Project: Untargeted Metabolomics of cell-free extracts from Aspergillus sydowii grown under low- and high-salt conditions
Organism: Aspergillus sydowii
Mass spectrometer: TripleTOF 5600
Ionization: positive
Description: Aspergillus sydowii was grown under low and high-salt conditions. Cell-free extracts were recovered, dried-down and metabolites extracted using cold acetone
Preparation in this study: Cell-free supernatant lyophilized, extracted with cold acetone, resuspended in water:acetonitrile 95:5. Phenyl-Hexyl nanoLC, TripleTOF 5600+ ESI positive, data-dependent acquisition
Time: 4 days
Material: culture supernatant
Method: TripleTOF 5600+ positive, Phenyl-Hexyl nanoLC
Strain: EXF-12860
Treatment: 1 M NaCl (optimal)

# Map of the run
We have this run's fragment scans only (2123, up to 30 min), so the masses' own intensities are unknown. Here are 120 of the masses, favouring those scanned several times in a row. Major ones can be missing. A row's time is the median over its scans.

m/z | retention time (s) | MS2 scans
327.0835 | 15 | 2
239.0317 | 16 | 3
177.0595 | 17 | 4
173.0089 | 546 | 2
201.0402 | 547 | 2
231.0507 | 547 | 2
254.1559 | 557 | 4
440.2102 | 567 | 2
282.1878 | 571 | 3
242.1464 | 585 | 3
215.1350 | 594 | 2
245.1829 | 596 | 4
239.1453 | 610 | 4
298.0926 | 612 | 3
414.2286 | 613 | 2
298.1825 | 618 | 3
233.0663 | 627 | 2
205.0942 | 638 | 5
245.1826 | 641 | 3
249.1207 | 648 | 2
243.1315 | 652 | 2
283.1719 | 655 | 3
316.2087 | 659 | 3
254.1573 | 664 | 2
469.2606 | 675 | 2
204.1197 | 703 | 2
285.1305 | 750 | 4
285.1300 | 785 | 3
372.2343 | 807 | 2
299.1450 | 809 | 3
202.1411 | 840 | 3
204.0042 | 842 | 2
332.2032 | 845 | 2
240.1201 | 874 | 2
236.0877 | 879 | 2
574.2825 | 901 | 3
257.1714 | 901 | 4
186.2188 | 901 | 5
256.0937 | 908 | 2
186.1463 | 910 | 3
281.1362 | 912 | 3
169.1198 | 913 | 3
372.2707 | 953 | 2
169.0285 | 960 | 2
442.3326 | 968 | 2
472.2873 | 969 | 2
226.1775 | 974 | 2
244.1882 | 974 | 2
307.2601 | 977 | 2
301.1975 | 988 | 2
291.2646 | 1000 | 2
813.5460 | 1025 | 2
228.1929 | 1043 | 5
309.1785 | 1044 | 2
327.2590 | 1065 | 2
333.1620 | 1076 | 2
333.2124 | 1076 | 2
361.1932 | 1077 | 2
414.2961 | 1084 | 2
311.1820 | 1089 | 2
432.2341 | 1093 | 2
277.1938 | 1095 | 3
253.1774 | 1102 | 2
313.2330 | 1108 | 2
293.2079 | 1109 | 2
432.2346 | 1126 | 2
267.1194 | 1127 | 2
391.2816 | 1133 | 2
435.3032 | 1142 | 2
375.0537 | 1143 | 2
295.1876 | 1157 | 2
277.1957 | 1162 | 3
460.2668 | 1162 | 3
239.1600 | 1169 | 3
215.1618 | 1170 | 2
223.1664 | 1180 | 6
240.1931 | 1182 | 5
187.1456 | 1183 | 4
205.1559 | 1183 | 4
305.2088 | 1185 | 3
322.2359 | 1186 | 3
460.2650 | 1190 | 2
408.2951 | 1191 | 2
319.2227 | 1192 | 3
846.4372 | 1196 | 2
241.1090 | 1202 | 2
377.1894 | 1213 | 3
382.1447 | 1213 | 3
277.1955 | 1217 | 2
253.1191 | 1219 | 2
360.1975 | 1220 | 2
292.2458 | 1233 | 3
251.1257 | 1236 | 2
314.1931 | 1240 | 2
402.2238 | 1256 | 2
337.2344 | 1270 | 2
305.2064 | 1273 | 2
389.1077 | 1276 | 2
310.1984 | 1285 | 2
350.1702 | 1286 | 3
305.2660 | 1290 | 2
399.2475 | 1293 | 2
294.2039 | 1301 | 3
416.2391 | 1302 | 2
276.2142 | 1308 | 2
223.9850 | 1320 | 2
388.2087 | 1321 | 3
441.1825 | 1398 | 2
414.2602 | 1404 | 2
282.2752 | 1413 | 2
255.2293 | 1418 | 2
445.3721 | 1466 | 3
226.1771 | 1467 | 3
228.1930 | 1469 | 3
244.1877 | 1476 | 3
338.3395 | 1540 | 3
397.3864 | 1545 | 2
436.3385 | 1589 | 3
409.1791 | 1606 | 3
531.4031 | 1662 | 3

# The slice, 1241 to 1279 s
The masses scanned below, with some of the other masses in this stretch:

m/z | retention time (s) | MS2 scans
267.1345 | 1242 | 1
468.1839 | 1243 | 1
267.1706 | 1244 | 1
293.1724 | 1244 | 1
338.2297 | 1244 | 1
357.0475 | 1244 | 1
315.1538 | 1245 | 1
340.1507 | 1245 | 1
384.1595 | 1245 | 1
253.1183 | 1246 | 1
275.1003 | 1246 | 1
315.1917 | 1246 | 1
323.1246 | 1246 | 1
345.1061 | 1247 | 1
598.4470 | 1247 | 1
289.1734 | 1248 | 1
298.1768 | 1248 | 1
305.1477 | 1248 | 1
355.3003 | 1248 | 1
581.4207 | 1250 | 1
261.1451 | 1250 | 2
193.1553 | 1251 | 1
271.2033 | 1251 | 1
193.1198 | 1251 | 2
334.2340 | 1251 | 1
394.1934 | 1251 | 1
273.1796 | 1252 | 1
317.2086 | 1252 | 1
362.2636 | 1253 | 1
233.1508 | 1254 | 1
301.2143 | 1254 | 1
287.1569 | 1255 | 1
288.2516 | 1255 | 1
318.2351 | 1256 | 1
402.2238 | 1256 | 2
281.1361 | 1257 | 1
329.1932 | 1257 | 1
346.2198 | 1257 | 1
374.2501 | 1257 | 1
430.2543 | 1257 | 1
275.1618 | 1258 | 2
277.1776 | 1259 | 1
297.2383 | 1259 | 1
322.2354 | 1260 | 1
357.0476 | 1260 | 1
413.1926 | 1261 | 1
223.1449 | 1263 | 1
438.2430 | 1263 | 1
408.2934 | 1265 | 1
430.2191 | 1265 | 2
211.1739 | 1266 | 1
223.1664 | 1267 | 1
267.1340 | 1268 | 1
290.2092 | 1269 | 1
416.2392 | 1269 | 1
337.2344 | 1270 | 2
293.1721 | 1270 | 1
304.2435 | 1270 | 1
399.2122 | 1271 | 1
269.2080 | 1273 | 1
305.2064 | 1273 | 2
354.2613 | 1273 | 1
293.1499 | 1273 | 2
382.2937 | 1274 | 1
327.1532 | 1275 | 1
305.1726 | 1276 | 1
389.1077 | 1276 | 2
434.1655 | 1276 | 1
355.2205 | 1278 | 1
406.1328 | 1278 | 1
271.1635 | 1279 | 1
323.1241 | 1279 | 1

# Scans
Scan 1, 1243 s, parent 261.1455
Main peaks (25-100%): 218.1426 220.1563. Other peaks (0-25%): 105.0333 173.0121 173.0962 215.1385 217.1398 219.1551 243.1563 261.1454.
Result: Tentative composition C11H21N2O5+. The call may need more than this one scan. Some main peaks are unassigned, so the spectrum may be mixed.

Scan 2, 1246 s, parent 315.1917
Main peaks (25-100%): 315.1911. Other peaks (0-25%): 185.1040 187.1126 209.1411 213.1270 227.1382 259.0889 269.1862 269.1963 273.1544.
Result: Precursor loses CH2O2 to 269.1862. Tentative formulas, best first: C15H27N2O5+, score 0.62. If right, neutral C15H26N2O5, [M+H]+. If C15H27N2O5+: assigned ions: 269.1862 C14H25N2O3+, 227.1382 C11H19N2O3+, 187.1126 C13H15O+.

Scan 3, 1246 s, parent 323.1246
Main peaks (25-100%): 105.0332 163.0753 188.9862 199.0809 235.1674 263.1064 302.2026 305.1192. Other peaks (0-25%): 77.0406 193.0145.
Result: Tentative composition C20H19O4+. A better scan would help confirm this.

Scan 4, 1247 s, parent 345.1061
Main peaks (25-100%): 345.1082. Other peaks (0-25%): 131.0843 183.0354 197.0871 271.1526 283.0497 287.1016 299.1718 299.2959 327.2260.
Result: Tentative composition C20H18NaO4+. Another ion of the same compound would help confirm this.

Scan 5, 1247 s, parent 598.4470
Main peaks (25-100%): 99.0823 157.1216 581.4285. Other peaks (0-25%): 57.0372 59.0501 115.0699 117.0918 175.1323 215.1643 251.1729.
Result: Likely formula C30H60O10 ([M+NH4]+, ion C30H64NO10+). Estimated probability 0.96.
Possible structures for C30H60O10 [M+NH4]+ (probability): C=CCOCC(C)OCC(C)OCC(C)OCC(C)OCC(C)OCC(C)OCC(C)OCC(C)OCC(C)O (in silico) 0.08 | C=CCOC(C)COC(C)COC(C)COC(C)COC(C)COC(C)COC(C)COC(C)COC(C)CO (in silico) 0.08 | none of these 0.84
Fragment ions: m/z 59.0501 C3H7O+ | m/z 99.0823 C6H11O+ | m/z 117.0918 C6H13O2+ | m/z 157.1216 C9H17O2+ | m/z 175.1323 C9H19O3+ | m/z 215.1643 C12H23O3+ | m/z 581.4285 C30H61O10+ (loss of NH3)

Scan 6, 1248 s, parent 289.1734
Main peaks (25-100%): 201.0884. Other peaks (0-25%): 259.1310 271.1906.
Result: Tentative formulas, best first: C13H25N2O5+, score 0.16.

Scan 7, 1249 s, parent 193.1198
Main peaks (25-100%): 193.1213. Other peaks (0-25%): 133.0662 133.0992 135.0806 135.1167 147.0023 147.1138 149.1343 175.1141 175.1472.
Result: Ion formula C12H17O2+; adduct and structure open. A better scan would help confirm this.

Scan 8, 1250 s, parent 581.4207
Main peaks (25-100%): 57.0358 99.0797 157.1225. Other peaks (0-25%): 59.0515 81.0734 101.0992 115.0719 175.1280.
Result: Comes out with scan 5, and together they fit one molecule, C30H60O10, as [M+NH4]+ there and [M+H]+ here. So this ion is probably C30H61O10+.
Possible structures (probability): C=CCOCC(C)OCC(C)OCC(C)OCC(C)OCC(C)OCC(C)OCC(C)OCC(C)OCC(C)O as [M+H]+ (in silico) 0.08 | PPG (10), CC(O)COC(C)COC(C)COC(C)COC(C)COC(C)COC(C)COC(C)COC(C)COC(C)CO as [M+H-H2O]+ 0.07 | C=CCOC(C)COC(C)COC(C)COC(C)COC(C)COC(C)COC(C)COC(C)COC(C)CO as [M+H]+ (in silico) 0.04 | C=CCOCC(C)OCC(C)OCC(C)OCC(C)O as [2M+H]+ 0.04 | none of these 0.77
Fragment ions: m/z 99.0797 C6H11O+ | m/z 157.1225 C9H17O2+

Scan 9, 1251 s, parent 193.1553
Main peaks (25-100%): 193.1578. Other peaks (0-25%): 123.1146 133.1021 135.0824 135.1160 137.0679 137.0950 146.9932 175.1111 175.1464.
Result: Precursor loses H2O to 175.1464.

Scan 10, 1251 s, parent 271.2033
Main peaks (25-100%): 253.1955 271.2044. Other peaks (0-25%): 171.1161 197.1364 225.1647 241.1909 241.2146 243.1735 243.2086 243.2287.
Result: Ion formula C19H27O+; adduct and structure open. Estimated probability 0.98.
Possible structures (probability): Dehydroepiandrosterone, CC12CCC3C(CC=C4CC(O)CCC43C)C1CCC2=O as [M+H-H2O]+ 0.06 | CC(C)c1ccc2c(c1)CCC1C3(CCCC21C)CO3 as [M+H]+ 0.04 | none of these 0.90
Fragment ions: m/z 171.1161 C13H15+ (loss of C6H12O) | m/z 225.1647 C17H21+ (loss of C2H6O) | m/z 243.1735 C17H23O+ (loss of C2H4) | m/z 253.1955 C19H25+ (loss of H2O) | m/z 271.2044 C19H27O+ precursor

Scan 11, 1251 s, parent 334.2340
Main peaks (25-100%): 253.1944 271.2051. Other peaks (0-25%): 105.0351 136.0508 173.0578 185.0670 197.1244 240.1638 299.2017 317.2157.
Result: Likely formula C20H28O3 ([M+NH4]+, ion C20H32NO3+). Estimated probability 0.83.
Fragment ions: m/z 105.0351 C7H5O+ | m/z 173.0578 C11H9O2+ | m/z 253.1944 C19H25+ | m/z 271.2051 C19H27O+ (loss of CH5NO2) | m/z 299.2017 C20H27O2+ (loss of H2O + NH3)

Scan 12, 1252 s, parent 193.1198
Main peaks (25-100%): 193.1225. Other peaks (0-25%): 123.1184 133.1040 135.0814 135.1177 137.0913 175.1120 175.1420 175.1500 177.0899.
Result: Likely formula C12H16O2 ([M+H]+, ion C12H17O2+). A better scan would help confirm this. Estimated probability 0.84.
Possible structures (probability): Jasmonic acid, CCC=CCC1C(=O)CCC1CC(=O)O as [M+H-H2O]+ 0.09 | 2,5,7-trimethyl-3,4-dihydro-2H-chromen-4-ol, Cc1cc(C)c2c(c1)OC(C)CC2O as [M+H]+ 0.08 | 3,8-dimethyl-1,4,5,7,8,8a-hexahydroazulene-2,6-dione, CC1=C2CCC(=O)CC(C)C2CC1=O as [M+H]+ 0.08 | 1-methyl-5-propan-2-ylbicyclo[3.2.1]oct-3-ene-2,8-dione, CC(C)C12C=CC(=O)C(C)(CC1)C2=O as [M+H]+ 0.07 | none of these 0.68
Fragment ions: m/z 123.1184 C9H15+ (loss of C3H2O2) | m/z 135.0814 C9H11O+ (loss of C3H6O) | m/z 135.1177 C10H15+ (loss of C2H2O2) | m/z 175.1120 C12H15O+ (loss of H2O) | m/z 177.0899 C11H13O2+ (loss of CH4) | m/z 193.1225 C12H17O2+ precursor

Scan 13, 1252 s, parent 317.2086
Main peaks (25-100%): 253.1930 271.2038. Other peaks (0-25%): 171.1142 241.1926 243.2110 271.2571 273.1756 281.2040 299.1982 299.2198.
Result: Appears at about the same time as scan 11, and together they fit one molecule, C20H28O3, as [M+NH4]+ there and [M+H]+ here. That would make the ion C20H29O3+.
Fragment ions: m/z 241.1926 C18H25+ (loss of C2H4O3) | m/z 253.1930 C19H25+ (loss of CH2O2 + H2O) | m/z 271.2038 C19H27O+ (loss of CH2O2) | m/z 299.1982 C20H27O2+ (loss of H2O)

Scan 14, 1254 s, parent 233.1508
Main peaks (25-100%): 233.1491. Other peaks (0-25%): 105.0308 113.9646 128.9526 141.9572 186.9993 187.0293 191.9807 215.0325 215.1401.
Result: Precursor loses H2O to 215.1401.

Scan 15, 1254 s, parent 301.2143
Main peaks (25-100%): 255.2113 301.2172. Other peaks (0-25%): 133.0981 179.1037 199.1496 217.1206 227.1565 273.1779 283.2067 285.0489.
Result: Likely formula C20H28O2 ([M+H]+, ion C20H29O2+). Estimated probability 0.72.
Possible structures for C20H30O3 [M+H-H2O]+ (probability): (Ent-7alpha)-7-Hydroxy-8(14),15-pimaradien-19-oic acid, C=CC1(C)C=C2C(O)CC3C(C)(C(=O)O)CCCC3(C)C2CC1 0.14 | none of these 0.86
Fragment ions: m/z 199.1496 C15H19+ (loss of C5H10O2) | m/z 217.1206 C14H17O2+ (loss of C6H12) | m/z 255.2113 C19H27+ (loss of CH2O2) | m/z 283.2067 C20H27O+ (loss of H2O) | m/z 301.2172 C20H29O2+ precursor

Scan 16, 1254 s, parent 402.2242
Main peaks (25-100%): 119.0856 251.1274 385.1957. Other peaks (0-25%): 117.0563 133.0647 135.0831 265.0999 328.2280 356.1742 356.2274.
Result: Likely formula C23H28O5 ([M+NH4]+, ion C23H32NO5+). Estimated probability 0.87.
Fragment ions: m/z 117.0563 C5H9O3+ | m/z 119.0856 C9H11+ | m/z 251.1274 C14H19O4+ (loss of C9H13NO)

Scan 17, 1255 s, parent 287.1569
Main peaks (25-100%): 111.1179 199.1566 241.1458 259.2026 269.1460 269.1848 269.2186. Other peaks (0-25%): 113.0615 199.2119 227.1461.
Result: Precursor loses H2O to 269.1460. Small ions: 113.0615 C6H9O2+.

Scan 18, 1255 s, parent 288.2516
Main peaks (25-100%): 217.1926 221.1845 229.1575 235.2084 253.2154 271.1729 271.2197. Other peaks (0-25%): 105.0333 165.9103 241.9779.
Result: Tentative composition C16H34NO3+.

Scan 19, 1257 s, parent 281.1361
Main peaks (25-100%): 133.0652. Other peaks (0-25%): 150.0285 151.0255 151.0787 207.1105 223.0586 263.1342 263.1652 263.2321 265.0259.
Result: Likely formula C15H20O5 ([M+H]+, ion C15H21O5+). A better scan would help confirm this. Estimated probability 0.71.
Fragment ions: m/z 133.0652 C9H9O+ (loss of C6H12O4) | m/z 223.0586 C11H11O5+ (loss of C4H10)

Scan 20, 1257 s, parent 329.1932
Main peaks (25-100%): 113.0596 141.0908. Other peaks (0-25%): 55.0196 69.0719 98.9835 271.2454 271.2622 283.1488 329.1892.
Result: Tentative composition C17H29O6+. Another ion of the same compound would help confirm this. Estimated probability 0.77.
Fragment ions: m/z 55.0196 C3H3O+ | m/z 69.0719 C5H9+ | m/z 113.0596 C6H9O2+ | m/z 141.0908 C8H13O2+ (loss of C9H16O4)

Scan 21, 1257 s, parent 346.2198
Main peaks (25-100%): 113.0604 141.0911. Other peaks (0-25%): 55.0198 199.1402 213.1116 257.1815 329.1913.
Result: Likely formula C17H28O6 ([M+NH4]+, ion C17H32NO6+). Estimated probability 0.98.
Fragment ions: m/z 113.0604 C6H9O2+ | m/z 141.0911 C8H13O2+

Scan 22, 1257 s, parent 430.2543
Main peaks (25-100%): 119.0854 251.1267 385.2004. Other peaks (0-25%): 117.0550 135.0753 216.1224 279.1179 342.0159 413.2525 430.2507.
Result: Tentative composition C18H41NO8P+. Another ion of the same compound would help confirm this. Estimated probability 0.84.
Fragment ions: m/z 117.0550 C5H9O3+ | m/z 119.0854 C9H11+ | m/z 216.1224 C10H18NO4+ | m/z 385.2004 C16H34O8P+ (loss of C2H7N)

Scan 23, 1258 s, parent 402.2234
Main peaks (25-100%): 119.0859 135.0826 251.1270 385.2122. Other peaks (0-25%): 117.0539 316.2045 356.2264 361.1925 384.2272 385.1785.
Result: Likely formula C23H28O5 ([M+NH4]+, ion C23H32NO5+). Estimated probability 0.85.
Fragment ions: m/z 117.0539 C5H9O3+ | m/z 119.0859 C9H11+ | m/z 251.1270 C14H19O4+ (loss of C9H13NO) | m/z 356.2264 C22H30NO3+ (loss of CH2O2)

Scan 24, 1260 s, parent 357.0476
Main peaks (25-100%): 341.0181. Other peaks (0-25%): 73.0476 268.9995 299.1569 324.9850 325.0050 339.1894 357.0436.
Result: Reads as siloxane background ion. Estimated probability 0.95.

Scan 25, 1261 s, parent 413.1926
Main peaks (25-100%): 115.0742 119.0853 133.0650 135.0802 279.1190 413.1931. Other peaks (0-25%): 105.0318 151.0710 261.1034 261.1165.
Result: Likely formula C24H28O6 ([M+H]+, ion C24H29O6+). A better scan would help confirm this. Estimated probability 0.81.
Fragment ions: m/z 105.0318 C7H5O+ | m/z 115.0742 C6H11O2+ | m/z 119.0853 C9H11+ | m/z 133.0650 C9H9O+ | m/z 135.0802 C9H11O+ | m/z 279.1190 C22H15+ | m/z 413.1931 C24H29O6+ precursor

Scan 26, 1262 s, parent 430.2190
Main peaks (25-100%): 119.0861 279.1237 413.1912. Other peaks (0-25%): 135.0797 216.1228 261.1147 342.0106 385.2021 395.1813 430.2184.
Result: Appears at about the same time as scan 25, and the two masses fit one molecule, C24H28O6, as [M+H]+ there and [M+NH4]+ here. The ion is then C24H32NO6+.
Fragment ions: m/z 119.0861 C9H11+ | m/z 135.0797 C9H11O+ | m/z 216.1228 C10H18NO4+ | m/z 261.1147 C15H17O4+ (loss of C9H15NO2) | m/z 279.1237 C15H19O5+ (loss of C9H13NO) | m/z 385.2021 C23H29O5+ (loss of CH3NO) | m/z 395.1813 C24H27O5+ (loss of H2O + NH3) | m/z 430.2184 C24H32NO6+ precursor

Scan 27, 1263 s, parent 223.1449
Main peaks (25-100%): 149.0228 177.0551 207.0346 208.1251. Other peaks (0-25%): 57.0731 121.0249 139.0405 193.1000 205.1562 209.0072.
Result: Reads as siloxane background ion. A better scan would help confirm this. Estimated probability 0.88.

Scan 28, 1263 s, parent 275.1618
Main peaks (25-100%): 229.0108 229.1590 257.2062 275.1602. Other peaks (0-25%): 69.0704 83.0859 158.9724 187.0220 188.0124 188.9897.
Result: Precursor loses CH2O2 to 229.1590. Small ions: 83.0859 C6H11+, 69.0704 C5H9+.

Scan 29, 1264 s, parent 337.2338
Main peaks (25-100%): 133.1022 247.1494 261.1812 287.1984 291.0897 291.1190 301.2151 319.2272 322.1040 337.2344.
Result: Tentative composition C20H33O4+. A better scan would help confirm this.

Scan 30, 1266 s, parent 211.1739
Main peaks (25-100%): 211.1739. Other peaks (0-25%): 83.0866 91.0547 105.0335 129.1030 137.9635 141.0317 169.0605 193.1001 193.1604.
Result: Not annotated.

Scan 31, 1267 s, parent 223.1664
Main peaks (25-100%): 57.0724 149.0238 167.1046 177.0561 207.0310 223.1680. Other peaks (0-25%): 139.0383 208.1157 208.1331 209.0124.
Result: Reads as siloxane background ion. Estimated probability 0.95.

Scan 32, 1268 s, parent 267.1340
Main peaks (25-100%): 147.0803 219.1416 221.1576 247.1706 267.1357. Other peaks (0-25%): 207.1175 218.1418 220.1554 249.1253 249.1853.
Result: Tentative composition C13H19N2O4+. The call may need more than this one scan. Some main peaks are unassigned, so the spectrum may be mixed.

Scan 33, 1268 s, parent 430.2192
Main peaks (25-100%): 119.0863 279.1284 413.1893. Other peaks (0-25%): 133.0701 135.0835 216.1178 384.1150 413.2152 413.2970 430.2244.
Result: Elutes with scan 25, and together they fit one molecule, C24H28O6, as [M+H]+ there and [M+NH4]+ here. Without that clue: Tentative formulas, best first: C20H36N3O3S2+, score 0.32.

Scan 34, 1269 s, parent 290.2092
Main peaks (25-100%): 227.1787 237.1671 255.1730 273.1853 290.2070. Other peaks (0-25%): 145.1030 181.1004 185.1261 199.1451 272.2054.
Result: Precursor loses NH3 to 273.1853, H2O + NH3 to 255.1730, C3H9NO2 to 199.1451. Tentative formulas, best first: C18H28NO2+, score 0.65. If C18H28NO2+: assigned ions: 273.1853 C18H25O2+, 255.1730 C18H23O+, 227.1787 C17H23+, 145.1030 C11H13+.

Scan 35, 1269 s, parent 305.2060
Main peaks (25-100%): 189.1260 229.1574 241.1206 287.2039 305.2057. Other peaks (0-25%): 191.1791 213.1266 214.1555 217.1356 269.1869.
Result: Precursor loses 2 H2O to 269.1869.

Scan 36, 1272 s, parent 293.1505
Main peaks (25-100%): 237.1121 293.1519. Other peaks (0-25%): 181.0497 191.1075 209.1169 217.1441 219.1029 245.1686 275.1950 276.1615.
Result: Tentative formulas, best first: C15H21N2O4+, score 0.17.

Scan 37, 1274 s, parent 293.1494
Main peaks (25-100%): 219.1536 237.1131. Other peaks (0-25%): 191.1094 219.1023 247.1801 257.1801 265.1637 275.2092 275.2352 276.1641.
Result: Tentative formulas, best first: C12H25N2O4S+, score 0.14.

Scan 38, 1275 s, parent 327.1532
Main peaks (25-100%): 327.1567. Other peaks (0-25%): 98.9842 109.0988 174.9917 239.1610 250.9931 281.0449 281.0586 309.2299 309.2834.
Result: Tentative composition C18H24NaO4+. Another ion of the same compound would help confirm this.

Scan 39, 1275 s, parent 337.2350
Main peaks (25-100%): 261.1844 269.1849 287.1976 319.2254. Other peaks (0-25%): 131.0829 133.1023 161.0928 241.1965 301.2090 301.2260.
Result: Tentative composition C20H33O4+. Estimated probability 0.62.
Fragment ions: m/z 133.1023 C10H13+ | m/z 241.1965 C18H25+ | m/z 261.1844 C17H25O2+ (loss of C3H8O2) | m/z 287.1976 C19H27O2+ | m/z 319.2254 C20H31O3+ (loss of H2O)

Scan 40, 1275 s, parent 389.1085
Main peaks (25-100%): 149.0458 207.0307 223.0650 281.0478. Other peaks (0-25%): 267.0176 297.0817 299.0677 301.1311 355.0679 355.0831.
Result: Reads as siloxane background ion. Estimated probability 0.95.

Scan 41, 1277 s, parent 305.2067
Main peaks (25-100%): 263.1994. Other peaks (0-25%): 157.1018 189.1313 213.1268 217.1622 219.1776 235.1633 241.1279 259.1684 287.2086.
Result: Tentative formulas, best first: C14H29N2O5+, score 0.12.

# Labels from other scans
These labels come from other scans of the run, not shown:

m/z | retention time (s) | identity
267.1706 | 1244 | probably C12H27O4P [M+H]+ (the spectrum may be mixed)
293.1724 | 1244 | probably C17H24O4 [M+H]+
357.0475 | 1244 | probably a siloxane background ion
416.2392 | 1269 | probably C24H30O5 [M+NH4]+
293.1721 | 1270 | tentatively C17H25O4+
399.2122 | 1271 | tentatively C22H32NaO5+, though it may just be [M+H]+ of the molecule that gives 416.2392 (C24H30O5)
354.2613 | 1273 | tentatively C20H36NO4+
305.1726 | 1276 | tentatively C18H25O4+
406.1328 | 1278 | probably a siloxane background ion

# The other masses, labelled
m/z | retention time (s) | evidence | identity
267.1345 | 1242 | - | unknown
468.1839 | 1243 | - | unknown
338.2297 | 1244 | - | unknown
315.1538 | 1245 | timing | probably [M+Na]+ of the molecule that gives 293.1724 (C17H24O4)
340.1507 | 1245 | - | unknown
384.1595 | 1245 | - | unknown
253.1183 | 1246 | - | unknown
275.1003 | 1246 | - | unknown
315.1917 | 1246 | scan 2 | unknown
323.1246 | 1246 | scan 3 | tentatively C20H19O4+
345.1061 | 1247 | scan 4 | tentatively C20H18NaO4+
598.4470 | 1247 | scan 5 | probably C30H60O10 [M+NH4]+
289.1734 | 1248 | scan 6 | unknown
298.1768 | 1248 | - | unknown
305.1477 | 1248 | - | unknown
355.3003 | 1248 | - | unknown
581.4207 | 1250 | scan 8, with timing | probably [M+H]+ of the molecule that gives 598.4470 (C30H60O10)
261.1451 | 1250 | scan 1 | tentatively C11H21N2O5+ (the spectrum may be mixed)
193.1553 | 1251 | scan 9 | unknown
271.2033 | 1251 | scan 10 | C19H27O+
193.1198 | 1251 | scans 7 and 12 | probably C12H16O2 [M+H]+
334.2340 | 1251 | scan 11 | probably C20H28O3 [M+NH4]+
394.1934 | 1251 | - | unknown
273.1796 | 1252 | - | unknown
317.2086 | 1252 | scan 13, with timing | probably [M+H]+ of the molecule that gives 334.2340 (C20H28O3)
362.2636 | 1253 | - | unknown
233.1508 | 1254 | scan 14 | unknown
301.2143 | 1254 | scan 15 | probably C20H28O2 [M+H]+
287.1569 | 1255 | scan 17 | unknown
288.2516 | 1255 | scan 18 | tentatively C16H34NO3+
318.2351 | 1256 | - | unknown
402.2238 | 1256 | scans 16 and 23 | probably C23H28O5 [M+NH4]+
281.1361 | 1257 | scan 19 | probably C15H20O5 [M+H]+
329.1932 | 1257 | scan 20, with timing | probably [M+H]+ of the molecule that gives 346.2198 (C17H28O6)
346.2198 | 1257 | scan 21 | probably C17H28O6 [M+NH4]+
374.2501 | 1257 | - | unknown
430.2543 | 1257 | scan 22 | tentatively C18H41NO8P+
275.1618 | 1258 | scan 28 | unknown
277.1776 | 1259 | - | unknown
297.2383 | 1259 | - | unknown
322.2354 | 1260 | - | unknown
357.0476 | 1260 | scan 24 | probably a siloxane background ion
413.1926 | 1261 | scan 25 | probably C24H28O6 [M+H]+
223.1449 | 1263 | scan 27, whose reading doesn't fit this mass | unknown
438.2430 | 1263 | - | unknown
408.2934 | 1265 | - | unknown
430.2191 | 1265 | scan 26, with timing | probably [M+NH4]+ of the molecule that gives 413.1926 (C24H28O6)
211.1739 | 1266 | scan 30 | unknown
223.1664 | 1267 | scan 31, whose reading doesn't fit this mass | unknown
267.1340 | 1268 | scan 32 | tentatively C13H19N2O4+ (the spectrum may be mixed)
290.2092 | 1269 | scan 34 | unknown
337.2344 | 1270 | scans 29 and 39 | tentatively C20H33O4+
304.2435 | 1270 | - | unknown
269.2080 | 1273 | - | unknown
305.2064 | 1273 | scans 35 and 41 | unknown
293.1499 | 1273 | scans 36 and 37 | unknown
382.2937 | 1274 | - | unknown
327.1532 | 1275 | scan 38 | tentatively C18H24NaO4+
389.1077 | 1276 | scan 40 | probably a siloxane background ion
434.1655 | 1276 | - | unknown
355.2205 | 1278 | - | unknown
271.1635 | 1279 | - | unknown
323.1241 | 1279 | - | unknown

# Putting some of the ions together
- At 1244 s, 2 masses probably come from one molecule, C17H24O4: 293.1724 [M+H]+ and 315.1538 [M+Na]+.
- At 1247 s, 2 masses probably come from one molecule, C30H60O10: 598.4470 [M+NH4]+ and 581.4207 [M+H]+.
- At 1251 s, 2 masses probably come from one molecule, C20H28O3: 334.2340 [M+NH4]+ and 317.2086 [M+H]+.
- At 1257 s, 2 masses probably come from one molecule, C17H28O6: 346.2198 [M+NH4]+ and 329.1932 [M+H]+.
- At 1261 s, 2 masses probably come from one molecule, C24H28O6: 413.1926 [M+H]+ and 430.2191 [M+NH4]+.